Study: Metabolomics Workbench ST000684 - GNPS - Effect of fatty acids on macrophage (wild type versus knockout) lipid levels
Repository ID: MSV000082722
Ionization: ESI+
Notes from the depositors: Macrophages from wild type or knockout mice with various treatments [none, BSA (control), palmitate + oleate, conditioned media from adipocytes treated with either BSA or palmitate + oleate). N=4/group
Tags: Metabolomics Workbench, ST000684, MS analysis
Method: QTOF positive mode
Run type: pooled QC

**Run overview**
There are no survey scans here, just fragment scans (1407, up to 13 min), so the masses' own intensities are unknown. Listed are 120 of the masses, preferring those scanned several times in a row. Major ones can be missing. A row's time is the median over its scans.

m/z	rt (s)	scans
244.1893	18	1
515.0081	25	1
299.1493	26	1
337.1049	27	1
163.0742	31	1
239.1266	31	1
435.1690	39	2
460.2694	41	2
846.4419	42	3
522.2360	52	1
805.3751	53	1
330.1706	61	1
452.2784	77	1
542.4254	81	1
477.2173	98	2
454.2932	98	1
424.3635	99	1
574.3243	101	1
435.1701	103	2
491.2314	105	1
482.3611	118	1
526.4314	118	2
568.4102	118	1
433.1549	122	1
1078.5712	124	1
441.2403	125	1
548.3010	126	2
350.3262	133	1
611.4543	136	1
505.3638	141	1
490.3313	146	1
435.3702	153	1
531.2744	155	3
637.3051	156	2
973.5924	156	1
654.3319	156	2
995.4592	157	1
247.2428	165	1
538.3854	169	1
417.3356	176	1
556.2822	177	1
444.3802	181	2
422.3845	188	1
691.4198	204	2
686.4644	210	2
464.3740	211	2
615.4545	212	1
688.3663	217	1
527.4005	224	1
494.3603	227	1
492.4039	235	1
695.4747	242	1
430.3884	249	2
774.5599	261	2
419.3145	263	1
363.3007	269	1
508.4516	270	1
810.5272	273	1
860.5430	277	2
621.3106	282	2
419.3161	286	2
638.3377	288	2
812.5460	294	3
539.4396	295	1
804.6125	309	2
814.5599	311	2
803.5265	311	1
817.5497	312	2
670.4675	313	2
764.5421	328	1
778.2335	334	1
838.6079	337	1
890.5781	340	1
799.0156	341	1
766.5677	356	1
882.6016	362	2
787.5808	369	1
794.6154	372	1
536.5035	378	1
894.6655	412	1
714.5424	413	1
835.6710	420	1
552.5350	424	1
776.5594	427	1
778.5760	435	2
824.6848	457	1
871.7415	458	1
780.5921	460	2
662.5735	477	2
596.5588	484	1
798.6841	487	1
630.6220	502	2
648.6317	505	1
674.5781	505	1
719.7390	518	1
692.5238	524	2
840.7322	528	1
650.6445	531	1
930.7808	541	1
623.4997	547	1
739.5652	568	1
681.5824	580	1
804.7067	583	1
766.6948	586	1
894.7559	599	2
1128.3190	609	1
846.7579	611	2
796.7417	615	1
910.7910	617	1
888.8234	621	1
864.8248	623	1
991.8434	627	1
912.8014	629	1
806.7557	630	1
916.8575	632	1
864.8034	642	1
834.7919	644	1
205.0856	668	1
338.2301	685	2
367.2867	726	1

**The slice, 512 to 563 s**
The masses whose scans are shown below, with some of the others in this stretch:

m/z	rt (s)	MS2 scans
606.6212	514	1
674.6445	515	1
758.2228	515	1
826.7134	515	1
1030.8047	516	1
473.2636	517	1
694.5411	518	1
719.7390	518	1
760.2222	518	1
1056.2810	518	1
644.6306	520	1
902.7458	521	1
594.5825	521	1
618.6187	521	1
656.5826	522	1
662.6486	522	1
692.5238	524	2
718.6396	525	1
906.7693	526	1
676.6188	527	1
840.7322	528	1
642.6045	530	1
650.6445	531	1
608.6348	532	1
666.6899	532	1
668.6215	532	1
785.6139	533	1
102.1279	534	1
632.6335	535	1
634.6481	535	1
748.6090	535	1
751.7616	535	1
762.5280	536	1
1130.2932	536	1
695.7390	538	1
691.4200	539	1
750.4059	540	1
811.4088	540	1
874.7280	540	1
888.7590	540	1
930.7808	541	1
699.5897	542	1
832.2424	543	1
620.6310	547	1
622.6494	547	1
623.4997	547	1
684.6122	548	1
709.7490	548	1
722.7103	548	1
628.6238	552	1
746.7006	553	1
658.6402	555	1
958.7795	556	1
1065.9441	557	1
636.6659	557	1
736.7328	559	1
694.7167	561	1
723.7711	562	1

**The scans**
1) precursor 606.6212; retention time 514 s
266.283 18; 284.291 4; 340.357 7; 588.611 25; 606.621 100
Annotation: Ion formula C40H80NO2+; adduct and structure open. Another ion of the same compound would help confirm this.

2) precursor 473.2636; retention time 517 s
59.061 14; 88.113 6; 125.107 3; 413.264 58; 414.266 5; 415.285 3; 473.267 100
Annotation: Small ions: 88.113 C5H14N+, 59.061 C2H7N2+.

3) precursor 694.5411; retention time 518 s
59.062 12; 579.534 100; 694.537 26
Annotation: Tentative composition C37H77NO8P+. A better scan would help confirm this.

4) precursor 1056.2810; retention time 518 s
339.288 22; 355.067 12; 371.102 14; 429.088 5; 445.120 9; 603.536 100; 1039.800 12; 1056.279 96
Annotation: Likely siloxane background ion. A better scan would help confirm this.

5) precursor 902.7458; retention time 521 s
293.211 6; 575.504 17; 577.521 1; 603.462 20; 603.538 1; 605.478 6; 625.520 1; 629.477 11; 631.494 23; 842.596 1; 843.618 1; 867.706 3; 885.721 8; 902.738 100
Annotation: Tentative composition C55H100NO8+.
Fragment ions: 293.211 = C18H29O3+; 575.504 = C37H67O4+; 603.462 = C37H63O6+; 605.478 = C37H65O6+; 625.520 = C41H69O4+; 629.477 = C39H65O6+; 631.494 = C39H67O6+; 867.706 = C55H95O7+ loss of H2O + NH3; 885.721 = C55H97O8+ loss of NH3; 902.738 = C55H100NO8+ (precursor)

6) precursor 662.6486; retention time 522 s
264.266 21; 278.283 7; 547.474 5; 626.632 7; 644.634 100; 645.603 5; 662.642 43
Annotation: C43H84NO3+; most likely C43H83NO3 as [M+H]+. No structure assigned. A better scan would help confirm this.
Fragment ions: 278.283 = C19H36N+; 644.634 = C43H82NO2+ loss of H2O; 662.642 = C43H84NO3+ (precursor)

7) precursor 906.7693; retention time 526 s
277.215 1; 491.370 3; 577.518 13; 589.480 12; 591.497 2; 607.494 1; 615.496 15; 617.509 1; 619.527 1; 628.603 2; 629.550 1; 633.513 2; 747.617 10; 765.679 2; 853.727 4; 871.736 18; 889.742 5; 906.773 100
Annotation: Tentative composition C55H102NO8+. The selected precursor is its M+2 isotope peak.

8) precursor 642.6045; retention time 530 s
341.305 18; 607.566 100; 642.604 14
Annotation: Tentative composition C39H80NO5+.
Fragment ions: 341.305 = C21H41O3+; 607.566 = C39H75O4+ loss of H2O + NH3; 642.604 = C39H80NO5+ (precursor)

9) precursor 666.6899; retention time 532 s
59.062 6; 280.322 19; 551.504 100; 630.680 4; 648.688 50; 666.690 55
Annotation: Likely inorganic or metal-containing ion.

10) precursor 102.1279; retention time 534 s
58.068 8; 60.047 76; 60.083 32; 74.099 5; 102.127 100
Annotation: Tentative composition C6H16N+.

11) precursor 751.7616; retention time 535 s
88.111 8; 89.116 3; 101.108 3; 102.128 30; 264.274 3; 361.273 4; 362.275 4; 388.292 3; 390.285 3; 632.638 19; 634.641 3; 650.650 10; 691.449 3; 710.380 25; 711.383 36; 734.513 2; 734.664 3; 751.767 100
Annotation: Small ions: 102.128 C6H16N+, 101.108 C5H13N2+, 88.111 C5H14N+.

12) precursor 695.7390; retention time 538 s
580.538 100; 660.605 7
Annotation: Likely inorganic or metal-containing ion.

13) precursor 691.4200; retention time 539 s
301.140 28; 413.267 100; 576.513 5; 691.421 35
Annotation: Tentative composition C40H60NaO8+.
Fragment ions: 301.140 = C16H22NaO4+; 691.421 = C40H60NaO8+ (precursor)

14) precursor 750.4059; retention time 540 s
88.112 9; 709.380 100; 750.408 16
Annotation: Small ions: 88.112 C5H14N+. Candidate ion formulas, none certain: C39H60NO13+, score 0.23.

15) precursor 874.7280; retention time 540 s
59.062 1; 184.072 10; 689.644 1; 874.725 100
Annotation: Tentative composition C50H101NO8P+. Class: Glycerophospholipids.
Fragment ions: 184.072 = C5H15NO4P+; 689.644 = C45H85O4+; 874.725 = C50H101NO8P+ (precursor)

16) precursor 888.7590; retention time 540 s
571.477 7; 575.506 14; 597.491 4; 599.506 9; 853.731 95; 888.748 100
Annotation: Tentative composition C55H100NO7+. The selected precursor is its M+2 isotope peak.

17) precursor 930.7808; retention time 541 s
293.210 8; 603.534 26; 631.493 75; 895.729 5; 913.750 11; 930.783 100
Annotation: Neutral losses: NH3 to 913.750. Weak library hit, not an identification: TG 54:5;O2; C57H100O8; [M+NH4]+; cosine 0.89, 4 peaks.

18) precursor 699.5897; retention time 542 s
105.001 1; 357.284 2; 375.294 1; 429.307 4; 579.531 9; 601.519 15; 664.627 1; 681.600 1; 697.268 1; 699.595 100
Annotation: Likely inorganic or metal-containing ion.

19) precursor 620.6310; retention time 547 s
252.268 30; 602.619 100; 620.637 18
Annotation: Tentative composition C41H82NO2+. A better scan would help confirm this.
Fragment ions: 252.268 = C17H34N+; 602.619 = C41H80NO+ loss of H2O; 620.637 = C41H82NO2+ (precursor)

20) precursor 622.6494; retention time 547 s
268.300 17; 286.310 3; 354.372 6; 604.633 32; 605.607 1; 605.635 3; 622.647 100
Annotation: Tentative composition C41H84NO2+. A better scan would help confirm this.

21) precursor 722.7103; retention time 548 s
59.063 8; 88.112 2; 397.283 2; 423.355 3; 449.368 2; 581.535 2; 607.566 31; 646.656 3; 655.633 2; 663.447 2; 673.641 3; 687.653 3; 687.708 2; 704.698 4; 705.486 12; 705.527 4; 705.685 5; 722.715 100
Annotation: Neutral losses: H2O to 704.698. Small ions: 88.112 C5H14N+.

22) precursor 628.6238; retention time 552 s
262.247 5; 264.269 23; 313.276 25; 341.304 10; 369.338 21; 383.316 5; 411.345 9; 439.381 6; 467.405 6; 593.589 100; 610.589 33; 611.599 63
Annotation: Candidate ion formulas, none certain: C39H82NO4+, score 0.89. The first would be C39H78O4 as [M+NH4]+. Under C39H82NO4+: assigned product ions: 611.599 C39H79O4+, 593.589 C39H77O3+, 341.304 C21H41O3+, 264.269 C18H34N+. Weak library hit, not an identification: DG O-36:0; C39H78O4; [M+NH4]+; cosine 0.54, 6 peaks.

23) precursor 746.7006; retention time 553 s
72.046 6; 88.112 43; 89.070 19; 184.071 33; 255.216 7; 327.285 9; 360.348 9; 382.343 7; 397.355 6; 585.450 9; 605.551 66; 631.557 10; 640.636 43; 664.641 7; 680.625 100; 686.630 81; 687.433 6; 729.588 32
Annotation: Small ions: 89.070 C3H9N2O+, 88.112 C5H14N+.

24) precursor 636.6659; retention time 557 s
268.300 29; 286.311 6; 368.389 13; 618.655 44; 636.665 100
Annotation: Tentatively N-[(2S,3R)-3-hydroxyoctadecan-2-yl]tetracosanamide, CCCCCCCCCCCCCCCCCCCCCCCC(=O)NC(C)C(O)CCCCCCCCCCCCCCC or a related isomer (C42H85NO2, [M+H]+).
Fragment ions: 268.300 = C18H38N+; 286.311 = C18H40NO+; 368.389 = C24H50NO+; 618.655 = C42H84NO+ loss of H2O; 636.665 = C42H86NO2+ (precursor)

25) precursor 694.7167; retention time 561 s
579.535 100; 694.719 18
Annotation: Likely inorganic or metal-containing ion.

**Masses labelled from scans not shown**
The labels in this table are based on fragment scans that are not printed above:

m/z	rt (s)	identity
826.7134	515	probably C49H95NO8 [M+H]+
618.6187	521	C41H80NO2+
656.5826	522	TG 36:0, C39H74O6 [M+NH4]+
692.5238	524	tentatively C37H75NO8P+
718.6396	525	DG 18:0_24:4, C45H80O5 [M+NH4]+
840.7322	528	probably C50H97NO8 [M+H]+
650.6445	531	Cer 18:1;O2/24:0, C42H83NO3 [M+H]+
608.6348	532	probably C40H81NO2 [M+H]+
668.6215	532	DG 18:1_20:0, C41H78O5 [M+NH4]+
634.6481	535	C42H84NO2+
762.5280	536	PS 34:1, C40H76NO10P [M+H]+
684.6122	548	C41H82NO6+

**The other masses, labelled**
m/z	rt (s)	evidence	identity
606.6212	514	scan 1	probably C40H80NO2+
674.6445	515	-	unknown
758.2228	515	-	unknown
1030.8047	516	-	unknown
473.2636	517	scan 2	unknown
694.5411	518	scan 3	tentatively C37H77NO8P+
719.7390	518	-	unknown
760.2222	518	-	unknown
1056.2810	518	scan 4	probably a siloxane background ion
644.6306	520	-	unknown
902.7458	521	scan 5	tentatively C55H100NO8+
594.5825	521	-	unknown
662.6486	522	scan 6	probably C43H83NO3 [M+H]+
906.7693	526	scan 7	perhaps an isotope peak of C55H102NO8+
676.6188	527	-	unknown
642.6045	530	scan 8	tentatively C39H80NO5+
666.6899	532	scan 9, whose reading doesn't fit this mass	unknown
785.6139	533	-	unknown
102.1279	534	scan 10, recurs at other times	tentatively C6H16N+ (perhaps background, or a peak's tail)
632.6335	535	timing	probably [M+H-H2O]+ of the molecule that gives 650.6445 (Cer 18:1;O2/24:0)
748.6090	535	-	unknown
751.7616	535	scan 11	unknown
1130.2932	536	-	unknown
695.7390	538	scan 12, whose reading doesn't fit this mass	unknown
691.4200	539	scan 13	tentatively C40H60NaO8+
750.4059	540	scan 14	unknown
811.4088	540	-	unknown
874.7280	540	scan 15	tentatively C50H101NO8P+
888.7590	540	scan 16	perhaps an isotope peak of C55H100NO7+
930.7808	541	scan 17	unknown
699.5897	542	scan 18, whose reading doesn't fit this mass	unknown
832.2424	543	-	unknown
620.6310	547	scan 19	tentatively C41H82NO2+
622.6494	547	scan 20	tentatively C41H84NO2+
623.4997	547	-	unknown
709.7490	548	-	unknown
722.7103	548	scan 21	unknown
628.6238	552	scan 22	unknown
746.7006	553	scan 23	unknown
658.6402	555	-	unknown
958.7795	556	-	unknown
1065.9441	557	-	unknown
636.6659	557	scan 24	tentatively N-[(2S,3R)-3-hydroxyoctadecan-2-yl]tetracosanamide or an isomer, C42H85NO2 [M+H]+
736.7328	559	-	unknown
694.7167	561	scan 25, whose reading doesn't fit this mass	unknown
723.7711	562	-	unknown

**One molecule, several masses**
- At 531 s, 2 masses probably come from one molecule, Cer 18:1;O2/24:0 (C42H83NO3): 650.6445 [M+H]+ and 632.6335 [M+H-H2O]+.